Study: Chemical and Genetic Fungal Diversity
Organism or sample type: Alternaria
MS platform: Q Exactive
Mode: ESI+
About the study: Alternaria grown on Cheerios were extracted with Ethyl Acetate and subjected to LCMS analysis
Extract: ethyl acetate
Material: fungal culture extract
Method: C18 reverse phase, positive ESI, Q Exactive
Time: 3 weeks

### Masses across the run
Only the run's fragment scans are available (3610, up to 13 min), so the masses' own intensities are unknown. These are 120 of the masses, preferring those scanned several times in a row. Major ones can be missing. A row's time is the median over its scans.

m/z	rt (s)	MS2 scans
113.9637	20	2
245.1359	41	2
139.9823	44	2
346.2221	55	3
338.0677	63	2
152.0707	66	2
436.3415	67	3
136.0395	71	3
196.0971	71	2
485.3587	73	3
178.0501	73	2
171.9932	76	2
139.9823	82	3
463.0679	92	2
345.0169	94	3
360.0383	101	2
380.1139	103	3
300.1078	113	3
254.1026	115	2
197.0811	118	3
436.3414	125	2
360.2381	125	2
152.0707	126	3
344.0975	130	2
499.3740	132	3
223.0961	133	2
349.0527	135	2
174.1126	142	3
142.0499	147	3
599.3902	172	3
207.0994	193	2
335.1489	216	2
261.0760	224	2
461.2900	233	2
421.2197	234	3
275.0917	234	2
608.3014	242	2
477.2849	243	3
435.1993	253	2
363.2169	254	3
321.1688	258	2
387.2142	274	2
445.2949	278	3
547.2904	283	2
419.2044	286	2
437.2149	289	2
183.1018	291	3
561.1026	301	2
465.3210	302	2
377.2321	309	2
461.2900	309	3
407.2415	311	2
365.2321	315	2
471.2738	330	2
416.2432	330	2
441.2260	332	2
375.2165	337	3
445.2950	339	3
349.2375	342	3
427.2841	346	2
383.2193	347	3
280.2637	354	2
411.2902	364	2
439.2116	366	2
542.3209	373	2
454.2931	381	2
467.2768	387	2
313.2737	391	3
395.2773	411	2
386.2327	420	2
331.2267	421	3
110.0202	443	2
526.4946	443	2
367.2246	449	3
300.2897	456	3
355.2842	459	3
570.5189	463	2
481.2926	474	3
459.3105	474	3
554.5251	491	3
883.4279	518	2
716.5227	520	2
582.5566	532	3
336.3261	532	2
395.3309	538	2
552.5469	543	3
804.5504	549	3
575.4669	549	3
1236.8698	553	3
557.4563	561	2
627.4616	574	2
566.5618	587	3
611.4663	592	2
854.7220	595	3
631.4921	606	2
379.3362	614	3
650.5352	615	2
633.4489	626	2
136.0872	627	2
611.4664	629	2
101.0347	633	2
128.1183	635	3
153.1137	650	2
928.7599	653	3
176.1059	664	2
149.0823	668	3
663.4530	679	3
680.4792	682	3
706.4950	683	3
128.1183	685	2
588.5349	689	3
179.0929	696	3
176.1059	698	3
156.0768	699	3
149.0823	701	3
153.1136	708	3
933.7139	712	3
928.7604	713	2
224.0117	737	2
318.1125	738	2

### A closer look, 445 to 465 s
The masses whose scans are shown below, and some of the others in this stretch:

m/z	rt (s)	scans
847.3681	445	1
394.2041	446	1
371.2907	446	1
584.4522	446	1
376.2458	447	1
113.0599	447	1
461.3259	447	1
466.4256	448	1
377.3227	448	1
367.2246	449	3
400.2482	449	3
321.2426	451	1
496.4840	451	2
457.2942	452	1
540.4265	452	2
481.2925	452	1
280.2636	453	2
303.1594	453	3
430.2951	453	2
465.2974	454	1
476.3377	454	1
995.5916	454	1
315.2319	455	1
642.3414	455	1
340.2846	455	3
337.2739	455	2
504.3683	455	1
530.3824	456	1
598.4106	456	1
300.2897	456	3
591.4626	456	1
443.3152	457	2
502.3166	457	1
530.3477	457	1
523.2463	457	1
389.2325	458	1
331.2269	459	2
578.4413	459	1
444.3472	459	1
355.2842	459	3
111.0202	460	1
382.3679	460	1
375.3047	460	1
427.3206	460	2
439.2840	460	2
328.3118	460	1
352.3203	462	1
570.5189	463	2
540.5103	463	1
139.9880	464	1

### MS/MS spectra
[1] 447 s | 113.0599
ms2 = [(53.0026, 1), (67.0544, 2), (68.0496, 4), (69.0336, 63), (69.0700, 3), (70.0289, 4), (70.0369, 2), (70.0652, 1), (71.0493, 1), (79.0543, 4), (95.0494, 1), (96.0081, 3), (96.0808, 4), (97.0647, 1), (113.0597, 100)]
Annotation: Tentatively (Hydroxyethyl)methacrylate, C=C(C)C(=O)OCCO (C6H10O3, [M+H-H2O]+).
Peak assignments:
- 113.0597 C6H9O2+ (precursor)
- 69.0700 C5H9+
- 69.0336 C4H5O+
Ranked candidates for C6H10O3 [M+H-H2O]+:
- 0.67 (Hydroxyethyl)methacrylate, C=C(C)C(=O)OCCO
- 0.33 something else

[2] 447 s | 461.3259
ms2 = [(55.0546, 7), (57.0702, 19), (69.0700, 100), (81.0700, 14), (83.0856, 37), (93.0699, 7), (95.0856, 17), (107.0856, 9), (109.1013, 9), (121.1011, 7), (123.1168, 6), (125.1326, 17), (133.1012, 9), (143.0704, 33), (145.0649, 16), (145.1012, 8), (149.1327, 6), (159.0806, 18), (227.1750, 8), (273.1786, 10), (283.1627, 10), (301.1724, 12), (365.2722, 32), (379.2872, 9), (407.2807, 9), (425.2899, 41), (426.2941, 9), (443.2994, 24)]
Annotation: Best ion formula, uncertain: C28H45O5+.
Peak assignments:
- 407.2807 C24H39O5+
- 159.0806 C11H11O+
- 149.1327 C11H17+
- 145.1012 C11H13+
- 145.0649 C10H9O+
- 143.0704 C7H11O3+
- 133.1012 C10H13+
- 125.1326 C9H17+
- 123.1168 C9H15+
- 109.1013 C8H13+
- 107.0856 C8H11+
- 95.0856 C7H11+
- 93.0699 C7H9+
- 83.0856 C6H11+
- 81.0700 C6H9+
- 69.0700 C5H9+
- 57.0702 C4H9+
- 55.0546 C4H7+

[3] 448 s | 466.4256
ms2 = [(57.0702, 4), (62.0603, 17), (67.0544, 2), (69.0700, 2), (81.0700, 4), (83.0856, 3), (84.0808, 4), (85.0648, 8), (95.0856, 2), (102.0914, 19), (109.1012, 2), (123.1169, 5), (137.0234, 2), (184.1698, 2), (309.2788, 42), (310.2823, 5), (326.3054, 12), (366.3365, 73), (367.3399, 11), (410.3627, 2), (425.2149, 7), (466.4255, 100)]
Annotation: C29H56NO3+; most likely C29H55NO3 as [M+H]+. No structure assigned. Class: Fatty Acyls.
Peak assignments:
- 466.4255 C29H56NO3+ (precursor)
- 366.3365 C23H44NO2+
- 326.3054 C20H40NO2+
- 309.2788 C20H37O2+
- 123.1169 C9H15+
- 102.0914 C5H12NO+
- 85.0648 C5H9O+
- 84.0808 C5H10N+
- 83.0856 C6H11+
- 81.0700 C6H9+
- 62.0603 C2H8NO+
- 57.0702 C4H9+
Ranked candidates for C29H55NO3 [M+H]+:
- 0.17 CCCCCCCCC=CCCCCCCCC(=O)OCCN1C(C)(C)CC(O)CC1(C)C (in silico)
- 0.83 something else

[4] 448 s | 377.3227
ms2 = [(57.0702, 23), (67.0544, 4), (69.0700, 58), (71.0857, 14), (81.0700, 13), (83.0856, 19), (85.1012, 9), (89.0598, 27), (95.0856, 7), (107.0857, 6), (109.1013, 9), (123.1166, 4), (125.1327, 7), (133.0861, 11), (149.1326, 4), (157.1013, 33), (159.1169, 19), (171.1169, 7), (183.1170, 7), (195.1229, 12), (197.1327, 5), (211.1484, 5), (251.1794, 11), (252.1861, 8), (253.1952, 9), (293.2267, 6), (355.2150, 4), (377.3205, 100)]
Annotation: Fragments with one fitting formula: 171.1169 C13H15+, 159.1169 C12H15+, 157.1013 C12H13+, 149.1326 C11H17+, 133.0861 C6H13O3+, 125.1327 C9H17+, 123.1166 C9H15+, 109.1013 C8H13+, 107.0857 C8H11+, 95.0856 C7H11+, 89.0598 C4H9O2+, 85.1012 C6H13+, 83.0856 C6H11+, 81.0700 C6H9+, 71.0857 C5H11+, 69.0700 C5H9+, 67.0544 C5H7+, 57.0702 C4H9+. No confident formula. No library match.

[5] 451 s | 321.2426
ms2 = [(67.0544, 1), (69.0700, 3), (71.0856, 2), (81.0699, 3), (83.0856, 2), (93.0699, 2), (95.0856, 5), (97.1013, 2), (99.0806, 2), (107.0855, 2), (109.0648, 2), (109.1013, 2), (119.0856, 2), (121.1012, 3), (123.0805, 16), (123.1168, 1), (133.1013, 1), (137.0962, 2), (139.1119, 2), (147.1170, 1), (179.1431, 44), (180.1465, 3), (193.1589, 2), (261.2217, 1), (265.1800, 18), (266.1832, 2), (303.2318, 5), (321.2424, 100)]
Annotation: Tentatively the lipid FA 20:4;O (C20H32O3, [M+H]+).
Peak assignments:
- 321.2424 C20H33O3+ (precursor)
- 303.2318 C20H31O2+
- 265.1800 C16H25O3+
- 179.1431 C12H19O+
- 137.0962 C9H13O+
- 123.0805 C8H11O+
- 119.0856 C9H11+
- 109.1013 C8H13+
- 109.0648 C7H9O+
- 107.0855 C8H11+
- 95.0856 C7H11+
- 93.0699 C7H9+
- 81.0699 C6H9+
- 71.0856 C5H11+
- 69.0700 C5H9+

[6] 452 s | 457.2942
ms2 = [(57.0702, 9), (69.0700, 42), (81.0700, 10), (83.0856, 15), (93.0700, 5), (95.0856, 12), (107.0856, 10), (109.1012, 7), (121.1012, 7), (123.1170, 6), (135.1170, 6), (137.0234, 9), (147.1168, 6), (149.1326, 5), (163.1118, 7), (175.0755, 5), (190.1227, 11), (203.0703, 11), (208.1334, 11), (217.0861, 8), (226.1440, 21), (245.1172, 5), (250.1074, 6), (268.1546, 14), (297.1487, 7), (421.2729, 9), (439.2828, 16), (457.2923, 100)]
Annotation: Precursor loses H2O to 439.2828, 2 H2O to 421.2729. Fragments with one fitting formula: 163.1118 C11H15O+, 149.1326 C11H17+, 147.1168 C11H15+, 135.1170 C10H15+, 123.1170 C9H15+, 109.1012 C8H13+, 107.0856 C8H11+, 95.0856 C7H11+, 93.0700 C7H9+, 83.0856 C6H11+, 81.0700 C6H9+, 69.0700 C5H9+, 57.0702 C4H9+. Formula candidates: C23H42ClN4O3+ 0.15. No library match.

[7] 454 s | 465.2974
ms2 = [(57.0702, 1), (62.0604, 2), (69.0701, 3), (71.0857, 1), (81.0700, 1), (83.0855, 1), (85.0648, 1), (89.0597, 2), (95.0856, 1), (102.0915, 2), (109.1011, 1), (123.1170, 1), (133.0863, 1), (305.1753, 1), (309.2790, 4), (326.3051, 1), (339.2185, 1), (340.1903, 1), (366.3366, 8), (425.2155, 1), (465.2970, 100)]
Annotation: The ion is C23H46O7P+. A better scan would help confirm this.

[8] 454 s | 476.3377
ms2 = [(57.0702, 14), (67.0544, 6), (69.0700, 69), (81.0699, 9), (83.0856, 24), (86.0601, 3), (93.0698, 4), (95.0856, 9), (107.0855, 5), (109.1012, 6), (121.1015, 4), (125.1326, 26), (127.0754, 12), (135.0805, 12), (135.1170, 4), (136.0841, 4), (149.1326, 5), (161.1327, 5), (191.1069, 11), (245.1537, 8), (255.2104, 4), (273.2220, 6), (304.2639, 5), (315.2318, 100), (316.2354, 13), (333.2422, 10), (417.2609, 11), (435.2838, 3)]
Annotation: Best ion formula, uncertain: C28H46NO5+.
Peak assignments:
- 333.2422 C21H33O3+
- 315.2318 C21H31O2+
- 304.2639 C20H34NO+
- 273.2220 C19H29O+
- 245.1537 C16H21O2+
- 191.1069 C12H15O2+
- 161.1327 C12H17+
- 149.1326 C11H17+
- 135.1170 C10H15+
- 135.0805 C9H11O+
- 127.0754 C7H11O2+
- 125.1326 C9H17+
- 109.1012 C8H13+
- 107.0855 C8H11+
- 95.0856 C7H11+
- 93.0698 C7H9+
- 83.0856 C6H11+
- 81.0699 C6H9+
- 69.0700 C5H9+
- 67.0544 C5H7+
- 57.0702 C4H9+

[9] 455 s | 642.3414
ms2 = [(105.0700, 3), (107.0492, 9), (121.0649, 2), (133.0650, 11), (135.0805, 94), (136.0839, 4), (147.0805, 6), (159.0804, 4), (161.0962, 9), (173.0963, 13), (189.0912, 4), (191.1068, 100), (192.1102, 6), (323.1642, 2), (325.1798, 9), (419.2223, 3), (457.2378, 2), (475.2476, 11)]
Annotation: [M+NH4]+ of C39H44O7, probably CC(C)(c1ccc(OCC(O)COc2ccc(C(C)(C)c3ccc(OCC4CO4)cc3)cc2)cc1)c1ccc(OCC2CO2)cc1. Class: Benzene and substituted derivatives.
Peak assignments:
- 475.2476 C30H35O5+
- 325.1798 C21H25O3+
- 191.1068 C12H15O2+ (piece *C(C)(C)c1ccc(OCC2CO2)cc1)
- 173.0963 C12H13O+
- 161.0962 C11H13O+
- 147.0805 C10H11O+
- 135.0805 C9H11O+
- 133.0650 C9H9O+
- 107.0492 C7H7O+
Ranked candidates for C39H44O7 [M+NH4]+:
- 0.70 CC(C)(c1ccc(OCC(O)COc2ccc(C(C)(C)c3ccc(OCC4CO4)cc3)cc2)cc1)c1ccc(OCC2CO2)cc1
- 0.30 something else

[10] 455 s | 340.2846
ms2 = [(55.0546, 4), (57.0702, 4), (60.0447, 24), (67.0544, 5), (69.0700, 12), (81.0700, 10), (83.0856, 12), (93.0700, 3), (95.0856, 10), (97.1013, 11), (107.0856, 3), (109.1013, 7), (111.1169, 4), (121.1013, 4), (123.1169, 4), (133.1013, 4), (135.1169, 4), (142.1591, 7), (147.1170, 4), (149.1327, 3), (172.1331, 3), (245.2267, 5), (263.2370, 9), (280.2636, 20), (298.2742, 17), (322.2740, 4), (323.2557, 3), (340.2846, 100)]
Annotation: C20H38NO3+; most likely C20H37NO3 as [M+H]+. No structure assigned. Class: Fatty Acyls.
Peak assignments:
- 340.2846 C20H38NO3+ (precursor)
- 322.2740 C20H36NO2+
- 298.2742 C18H36NO2+
- 280.2636 C18H34NO+
- 263.2370 C18H31O+
- 245.2267 C18H29+
- 172.1331 C9H18NO2+
- 149.1327 C11H17+
- 147.1170 C11H15+
- 142.1591 C9H20N+
- 135.1169 C10H15+
- 133.1013 C10H13+
- 123.1169 C9H15+
- 111.1169 C8H15+
- 109.1013 C8H13+
- 107.0856 C8H11+
- 97.1013 C7H13+
- 95.0856 C7H11+
- 93.0700 C7H9+
- 83.0856 C6H11+
- 81.0700 C6H9+
- 69.0700 C5H9+
- 67.0544 C5H7+
- 60.0447 C2H6NO+
- 57.0702 C4H9+
- 55.0546 C4H7+

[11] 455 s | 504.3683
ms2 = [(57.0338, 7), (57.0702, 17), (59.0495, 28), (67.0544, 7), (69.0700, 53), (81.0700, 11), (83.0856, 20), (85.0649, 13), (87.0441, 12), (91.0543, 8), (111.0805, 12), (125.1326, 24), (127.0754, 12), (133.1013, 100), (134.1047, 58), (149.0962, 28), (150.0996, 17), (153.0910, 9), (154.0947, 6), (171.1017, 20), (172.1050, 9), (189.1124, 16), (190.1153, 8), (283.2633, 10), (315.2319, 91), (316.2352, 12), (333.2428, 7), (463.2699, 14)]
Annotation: Best ion formula, uncertain: C30H50NO5+.
Peak assignments:
- 333.2428 C21H33O3+
- 315.2319 C21H31O2+
- 283.2633 C18H35O2+
- 189.1124 C9H17O4+
- 171.1017 C9H15O3+
- 153.0910 C9H13O2+
- 149.0962 C10H13O+
- 133.1013 C10H13+
- 127.0754 C7H11O2+
- 125.1326 C9H17+
- 111.0805 C7H11O+
- 91.0543 C7H7+
- 87.0441 C4H7O2+
- 85.0649 C5H9O+
- 83.0856 C6H11+
- 81.0700 C6H9+
- 69.0700 C5H9+
- 67.0544 C5H7+
- 59.0495 C3H7O+
- 57.0702 C4H9+
- 57.0338 C3H5O+

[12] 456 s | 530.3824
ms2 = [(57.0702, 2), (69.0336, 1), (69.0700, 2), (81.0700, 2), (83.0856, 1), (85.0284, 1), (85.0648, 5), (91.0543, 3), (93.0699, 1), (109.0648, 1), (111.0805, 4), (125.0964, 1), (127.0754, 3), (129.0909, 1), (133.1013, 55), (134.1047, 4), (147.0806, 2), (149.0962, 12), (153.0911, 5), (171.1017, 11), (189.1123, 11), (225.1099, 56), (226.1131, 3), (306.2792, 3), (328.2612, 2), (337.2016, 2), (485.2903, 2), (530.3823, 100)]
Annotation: Fragments with one fitting formula: 171.1017 C9H15O3+, 153.0911 C9H13O2+, 149.0962 C10H13O+, 133.1013 C10H13+, 127.0754 C7H11O2+, 111.0805 C7H11O+, 91.0543 C7H7+, 85.0648 C5H9O+. No confident formula. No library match.

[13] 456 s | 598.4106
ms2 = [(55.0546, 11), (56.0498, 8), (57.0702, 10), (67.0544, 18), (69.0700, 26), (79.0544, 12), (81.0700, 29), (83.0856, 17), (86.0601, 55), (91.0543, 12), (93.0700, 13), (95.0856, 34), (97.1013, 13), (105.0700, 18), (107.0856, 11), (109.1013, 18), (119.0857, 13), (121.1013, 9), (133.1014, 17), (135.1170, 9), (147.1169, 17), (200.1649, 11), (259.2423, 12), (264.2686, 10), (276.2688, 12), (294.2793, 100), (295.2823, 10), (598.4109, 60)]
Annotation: The ion is C36H56NO6+.
Peak assignments:
- 598.4109 C36H56NO6+ (precursor)
- 294.2793 C19H36NO+
- 276.2688 C19H34N+
- 264.2686 C18H34N+
- 259.2423 C19H31+
- 200.1649 C11H22NO2+
- 147.1169 C11H15+
- 135.1170 C10H15+
- 133.1014 C10H13+
- 119.0857 C9H11+
- 109.1013 C8H13+
- 107.0856 C8H11+
- 105.0700 C8H9+
- 97.1013 C7H13+
- 95.0856 C7H11+
- 93.0700 C7H9+
- 91.0543 C7H7+
- 86.0601 C4H8NO+
- 83.0856 C6H11+
- 81.0700 C6H9+
- 79.0544 C6H7+
- 69.0700 C5H9+
- 67.0544 C5H7+
- 57.0702 C4H9+
- 56.0498 C3H6N+
- 55.0546 C4H7+

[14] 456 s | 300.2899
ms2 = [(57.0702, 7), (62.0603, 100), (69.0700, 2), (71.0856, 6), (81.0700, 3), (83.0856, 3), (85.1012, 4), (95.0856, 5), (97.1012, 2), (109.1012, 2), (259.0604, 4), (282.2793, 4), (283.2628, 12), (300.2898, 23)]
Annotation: [M+H]+ of Palmitoylethanolamide (C18H37NO2); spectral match. C(CCC)CCCCCCCCCCCC(=O)NCCO In shorthand, NAE 16:0. Chain, branch and double-bond positions are not determined. Belongs to Organic acids and derivatives / Carboximidic acids and derivatives.
Peak assignments:
- 300.2898 C18H38NO2+ (precursor)
- 283.2628 C18H35O2+
- 282.2793 C18H36NO+
- 109.1012 C8H13+
- 97.1012 C7H13+
- 95.0856 C7H11+
- 85.1012 C6H13+
- 83.0856 C6H11+
- 81.0700 C6H9+
- 71.0856 C5H11+
- 69.0700 C5H9+
- 62.0603 C2H8NO+
- 57.0702 C4H9+

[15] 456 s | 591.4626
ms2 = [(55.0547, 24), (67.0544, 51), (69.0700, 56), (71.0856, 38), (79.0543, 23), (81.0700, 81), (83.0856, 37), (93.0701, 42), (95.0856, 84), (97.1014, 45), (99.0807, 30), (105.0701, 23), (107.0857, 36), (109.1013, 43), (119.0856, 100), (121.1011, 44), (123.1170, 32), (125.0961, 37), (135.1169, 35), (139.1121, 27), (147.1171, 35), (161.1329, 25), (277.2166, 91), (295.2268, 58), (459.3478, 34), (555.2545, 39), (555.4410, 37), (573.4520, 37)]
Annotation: The ion is C36H63O6+.
Peak assignments:
- 573.4520 C36H61O5+
- 555.4410 C36H59O4+
- 459.3478 C29H47O4+
- 295.2268 C18H31O3+
- 277.2166 C18H29O2+
- 161.1329 C12H17+
- 147.1171 C11H15+
- 139.1121 C9H15O+
- 135.1169 C10H15+
- 125.0961 C8H13O+
- 123.1170 C9H15+
- 119.0856 C9H11+
- 109.1013 C8H13+
- 107.0857 C8H11+
- 105.0701 C8H9+
- 99.0807 C6H11O+
- 97.1014 C7H13+
- 95.0856 C7H11+
- 93.0701 C7H9+
- 83.0856 C6H11+
- 81.0700 C6H9+
- 79.0543 C6H7+
- 71.0856 C5H11+
- 69.0700 C5H9+
- 67.0544 C5H7+
- 55.0547 C4H7+

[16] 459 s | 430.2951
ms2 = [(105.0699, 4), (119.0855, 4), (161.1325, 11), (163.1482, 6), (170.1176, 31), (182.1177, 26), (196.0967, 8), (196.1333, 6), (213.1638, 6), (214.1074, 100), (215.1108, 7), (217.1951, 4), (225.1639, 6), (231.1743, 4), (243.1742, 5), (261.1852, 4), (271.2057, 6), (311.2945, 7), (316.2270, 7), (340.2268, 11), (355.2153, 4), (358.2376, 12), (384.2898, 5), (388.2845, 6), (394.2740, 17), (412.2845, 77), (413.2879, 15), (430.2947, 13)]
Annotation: [M+H]+ of C26H39NO4; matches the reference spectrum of CCC(C)c1c(O)c(C(=O)C2C3C(C)CC(C)CC3C=CC2C2(C)OC2C)c(O)n1C.
Peak assignments:
- 430.2947 C26H40NO4+ (precursor)
- 412.2845 C26H38NO3+
- 394.2740 C26H36NO2+
- 388.2845 C24H38NO3+
- 384.2898 C25H38NO2+
- 358.2376 C22H32NO3+ (piece *C1C=CC2CC(C)CC(C)C2C1C(=O)c1c(O)c(C(C)CC)n(C)c1O)
- 340.2268 C22H30NO2+
- 316.2270 C20H30NO2+
- 261.1852 C17H25O2+ (piece *C(=O)C1C2C(C)CC(C)CC2C=CC1C1(C)OC1C)
- 243.1742 C17H23O+
- 231.1743 C16H23O+
- 225.1639 C17H21+
- 217.1951 C16H25+
- 214.1074 C10H16NO4+
- 213.1638 C16H21+
- 196.1333 C11H18NO2+
- 196.0967 C10H14NO3+ (piece *C(=O)c1c(O)c(C(C)CC)n(C)c1O)
- 182.1177 C10H16NO2+
- 170.1176 C9H16NO2+ (piece *c1c(O)c(C(C)CC)n(C)c1O)
- 163.1482 C12H19+
- 161.1325 C12H17+
- 119.0855 C9H11+
- 105.0699 C8H9+

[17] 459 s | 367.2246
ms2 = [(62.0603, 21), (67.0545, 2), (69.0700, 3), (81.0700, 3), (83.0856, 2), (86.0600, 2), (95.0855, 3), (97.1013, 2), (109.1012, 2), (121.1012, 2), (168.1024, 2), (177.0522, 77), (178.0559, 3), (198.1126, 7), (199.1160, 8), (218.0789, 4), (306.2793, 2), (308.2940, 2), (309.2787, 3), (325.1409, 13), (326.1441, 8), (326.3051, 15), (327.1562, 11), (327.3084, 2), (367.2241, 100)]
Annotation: C22H32NaO3+; most likely C22H32O3 as [M+Na]+. No structure assigned. A better scan would help confirm this.
Peak assignments:
- 367.2241 C22H32NaO3+ (precursor)
- 177.0522 C8H10NaO3+
- 95.0855 C7H11+

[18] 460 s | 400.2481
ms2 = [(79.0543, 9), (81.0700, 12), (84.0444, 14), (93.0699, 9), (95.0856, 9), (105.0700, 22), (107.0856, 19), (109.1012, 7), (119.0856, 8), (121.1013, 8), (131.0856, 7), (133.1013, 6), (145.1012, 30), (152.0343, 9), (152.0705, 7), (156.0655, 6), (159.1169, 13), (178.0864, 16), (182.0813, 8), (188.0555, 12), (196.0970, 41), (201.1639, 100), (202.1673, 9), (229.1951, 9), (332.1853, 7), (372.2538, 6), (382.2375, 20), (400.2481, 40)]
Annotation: [M+H]+ of C24H33NO4. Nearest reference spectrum Altersetin, CC=CC=CC1C=CC2CC(C)CCC2C1(C)C(O)=C1C(=O)C(C(C)O)N=C1O; the fit is partial, so an isomer is as likely. The spectrum does not separate it from CC=CC=CC1C=CC2CC(C)CCC2C1(C)C(=O)c1c(O)[nH]c(C(C)O)c1O.
Peak assignments:
- 400.2481 C24H34NO4+ (precursor)
- 382.2375 C24H32NO3+
- 332.1853 C19H26NO4+
- 201.1639 C15H21+
- 196.0970 C10H14NO3+
- 182.0813 C9H12NO3+
- 178.0864 C10H12NO2+
- 159.1169 C12H15+
- 156.0655 C7H10NO3+
- 152.0705 C8H10NO2+
- 152.0343 C7H6NO3+
- 145.1012 C11H13+
- 133.1013 C10H13+
- 131.0856 C10H11+
- 119.0856 C9H11+
- 109.1012 C8H13+
- 107.0856 C8H11+
- 105.0700 C8H9+
- 95.0856 C7H11+
- 93.0699 C7H9+
- 84.0444 C4H6NO+
- 81.0700 C6H9+
- 79.0543 C6H7+

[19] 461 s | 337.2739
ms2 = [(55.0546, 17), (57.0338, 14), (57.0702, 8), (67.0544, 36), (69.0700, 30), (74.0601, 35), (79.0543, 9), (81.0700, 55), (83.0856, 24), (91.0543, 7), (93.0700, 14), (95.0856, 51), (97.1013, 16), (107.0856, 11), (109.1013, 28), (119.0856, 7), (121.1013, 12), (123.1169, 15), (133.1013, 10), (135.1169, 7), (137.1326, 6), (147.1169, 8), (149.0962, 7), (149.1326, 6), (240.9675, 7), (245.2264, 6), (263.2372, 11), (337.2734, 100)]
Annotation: Tentatively the lipid MG 18:2 (C21H38O4, [M+H-H2O]+).
Peak assignments:
- 337.2734 C21H37O3+ (precursor)
- 263.2372 C18H31O+
- 245.2264 C18H29+
- 149.1326 C11H17+
- 149.0962 C10H13O+
- 147.1169 C11H15+
- 137.1326 C10H17+
- 135.1169 C10H15+
- 133.1013 C10H13+
- 123.1169 C9H15+
- 119.0856 C9H11+
- 109.1013 C8H13+
- 107.0856 C8H11+
- 97.1013 C7H13+
- 95.0856 C7H11+
- 93.0700 C7H9+
- 91.0543 C7H7+
- 83.0856 C6H11+
- 81.0700 C6H9+
- 79.0543 C6H7+
- 69.0700 C5H9+
- 67.0544 C5H7+
- 57.0702 C4H9+
- 57.0338 C3H5O+
- 55.0546 C4H7+

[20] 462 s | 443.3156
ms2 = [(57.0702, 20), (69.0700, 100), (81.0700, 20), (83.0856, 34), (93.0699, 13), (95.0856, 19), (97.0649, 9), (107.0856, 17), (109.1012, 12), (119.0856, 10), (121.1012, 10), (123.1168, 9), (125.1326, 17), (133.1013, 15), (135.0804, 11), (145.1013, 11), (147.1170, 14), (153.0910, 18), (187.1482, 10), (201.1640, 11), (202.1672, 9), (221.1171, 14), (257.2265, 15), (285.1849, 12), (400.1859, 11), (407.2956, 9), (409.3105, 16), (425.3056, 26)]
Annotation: The ion is C28H43O4+.
Peak assignments:
- 425.3056 C28H41O3+
- 407.2956 C28H39O2+
- 285.1849 C19H25O2+
- 257.2265 C19H29+
- 221.1171 C13H17O3+
- 201.1640 C15H21+
- 187.1482 C14H19+
- 153.0910 C9H13O2+
- 147.1170 C11H15+
- 145.1013 C11H13+
- 135.0804 C9H11O+
- 133.1013 C10H13+
- 125.1326 C9H17+
- 123.1168 C9H15+
- 119.0856 C9H11+
- 109.1012 C8H13+
- 107.0856 C8H11+
- 97.0649 C6H9O+
- 95.0856 C7H11+
- 93.0699 C7H9+
- 83.0856 C6H11+
- 81.0700 C6H9+
- 69.0700 C5H9+
- 57.0702 C4H9+

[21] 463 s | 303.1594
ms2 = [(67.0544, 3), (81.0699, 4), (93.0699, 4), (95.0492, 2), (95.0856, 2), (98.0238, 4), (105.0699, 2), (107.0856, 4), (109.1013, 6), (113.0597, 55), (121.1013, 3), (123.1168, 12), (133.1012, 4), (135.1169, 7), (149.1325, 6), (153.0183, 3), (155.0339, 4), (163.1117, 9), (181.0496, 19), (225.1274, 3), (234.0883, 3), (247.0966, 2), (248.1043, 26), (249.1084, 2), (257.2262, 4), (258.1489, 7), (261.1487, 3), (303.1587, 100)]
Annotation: C18H23O4+; most likely C18H22O4 as [M+H]+. No structure assigned.
Peak assignments:
- 303.1587 C18H23O4+ (precursor)
- 261.1487 C16H21O3+
- 248.1043 C14H16O4+•
- 247.0966 C14H15O4+
- 225.1274 C16H17O+
- 181.0496 C9H9O4+
- 163.1117 C11H15O+
- 155.0339 C7H7O4+
- 153.0183 C7H5O4+
- 149.1325 C11H17+
- 135.1169 C10H15+
- 133.1012 C10H13+
- 123.1168 C9H15+
- 113.0597 C6H9O2+
- 109.1013 C8H13+
- 107.0856 C8H11+
- 105.0699 C8H9+
- 95.0856 C7H11+
- 95.0492 C6H7O+
- 93.0699 C7H9+
- 81.0699 C6H9+
- 67.0544 C5H7+
Ranked candidates for C18H22O4 [M+H]+:
- 0.15 Solanapyrone A, COc1cc(C2C(C)C=CC3CCCCC32)oc(=O)c1C=O
- 0.10 prosolanapyrone III, CC=CC=CCCCCC=Cc1cc(OC)c(C=O)c(=O)o1
- 0.04 C=C1CCC(=C(C)C)CC1CC1=C(O)C(=O)C(OC)=CC1=O
- 0.71 something else

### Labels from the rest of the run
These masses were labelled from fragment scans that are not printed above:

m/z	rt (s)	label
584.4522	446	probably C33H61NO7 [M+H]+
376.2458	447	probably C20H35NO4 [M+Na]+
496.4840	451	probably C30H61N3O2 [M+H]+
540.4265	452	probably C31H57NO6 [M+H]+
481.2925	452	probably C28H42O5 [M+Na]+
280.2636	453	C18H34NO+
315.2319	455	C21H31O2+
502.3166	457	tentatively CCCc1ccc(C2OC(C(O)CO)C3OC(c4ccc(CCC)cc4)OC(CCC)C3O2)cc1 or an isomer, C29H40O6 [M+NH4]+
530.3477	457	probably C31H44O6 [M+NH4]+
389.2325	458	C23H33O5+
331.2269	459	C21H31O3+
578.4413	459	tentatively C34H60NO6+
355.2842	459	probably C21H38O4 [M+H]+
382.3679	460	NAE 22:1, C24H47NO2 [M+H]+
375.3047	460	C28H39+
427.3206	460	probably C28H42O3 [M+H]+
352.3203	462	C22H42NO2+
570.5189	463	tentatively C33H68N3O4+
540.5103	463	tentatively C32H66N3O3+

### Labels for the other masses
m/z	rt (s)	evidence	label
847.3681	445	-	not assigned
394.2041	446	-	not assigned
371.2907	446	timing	probably [M+NH4]+ of the molecule that gives 376.2458 (C20H35NO4)
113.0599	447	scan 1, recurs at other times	tentatively (Hydroxyethyl)methacrylate, C6H10O3 [M+H-H2O]+, usually a lab contaminant (perhaps background, or a peak's tail)
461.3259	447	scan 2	tentatively C28H45O5+
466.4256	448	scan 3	probably C29H55NO3 [M+H]+
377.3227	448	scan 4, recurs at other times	not assigned (perhaps background, or a peak's tail)
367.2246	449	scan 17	probably C22H32O3 [M+Na]+
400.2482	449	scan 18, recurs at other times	tentatively Altersetin or an isomer, C24H33NO4 [M+H]+ (perhaps background, or a peak's tail)
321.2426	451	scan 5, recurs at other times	tentatively FA 20:4;O, C20H32O3 [M+H]+ (perhaps background, or a peak's tail)
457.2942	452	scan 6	not assigned
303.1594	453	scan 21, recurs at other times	probably C18H22O4 [M+H]+ (perhaps background, or a peak's tail)
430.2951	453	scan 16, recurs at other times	putatively CCC(C)c1c(O)c(C(=O)C2C3C(C)CC(C)CC3C=CC2C2(C)OC2C)c(O)n1C, C26H39NO4 [M+H]+ (perhaps background, or a peak's tail)
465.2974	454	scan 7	probably C23H46O7P+
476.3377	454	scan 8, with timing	probably [M+NH4]+ of the molecule that gives 481.2925 (C28H42O5)
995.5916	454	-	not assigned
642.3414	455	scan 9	likely CC(C)(c1ccc(OCC(O)COc2ccc(C(C)(C)c3ccc(OCC4CO4)cc3)cc2)cc1)c1ccc(OCC2CO2)cc1, C39H44O7 [M+NH4]+, usually a lab contaminant
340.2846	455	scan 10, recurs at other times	probably C20H37NO3 [M+H]+ (perhaps background, or a peak's tail)
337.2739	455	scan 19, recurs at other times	tentatively MG 18:2, C21H38O4 [M+H-H2O]+ (perhaps background, or a peak's tail)
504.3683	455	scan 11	tentatively C30H50NO5+
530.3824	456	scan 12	not assigned
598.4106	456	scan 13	C36H56NO6+
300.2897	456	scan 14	putatively Palmitoylethanolamide or an isomer, C18H37NO2 [M+H]+
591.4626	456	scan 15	C36H63O6+
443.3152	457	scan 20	C28H43O4+
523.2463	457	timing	probably [M+K]+ of the molecule that gives 502.3166 (C29H40O6)
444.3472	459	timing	probably [M+NH4]+ of the molecule that gives 427.3206 (C28H42O3)
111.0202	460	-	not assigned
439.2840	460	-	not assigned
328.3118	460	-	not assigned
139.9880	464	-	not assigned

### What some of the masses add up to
- At 447 s, 2 masses probably come from one molecule, C20H35NO4: 376.2458 [M+Na]+ and 371.2907 [M+NH4]+.
- At 452 s, 2 masses probably come from one molecule, C28H42O5: 481.2925 [M+Na]+ and 476.3377 [M+NH4]+.
- At 457 s, 2 masses probably come from one molecule, tentatively CCCc1ccc(C2OC(C(O)CO)C3OC(c4ccc(CCC)cc4)OC(CCC)C3O2)cc1 or an isomer (C29H40O6): 502.3166 [M+NH4]+ and 523.2463 [M+K]+.
- At 460 s, 2 masses probably come from one molecule, C28H42O3: 427.3206 [M+H]+ and 444.3472 [M+NH4]+.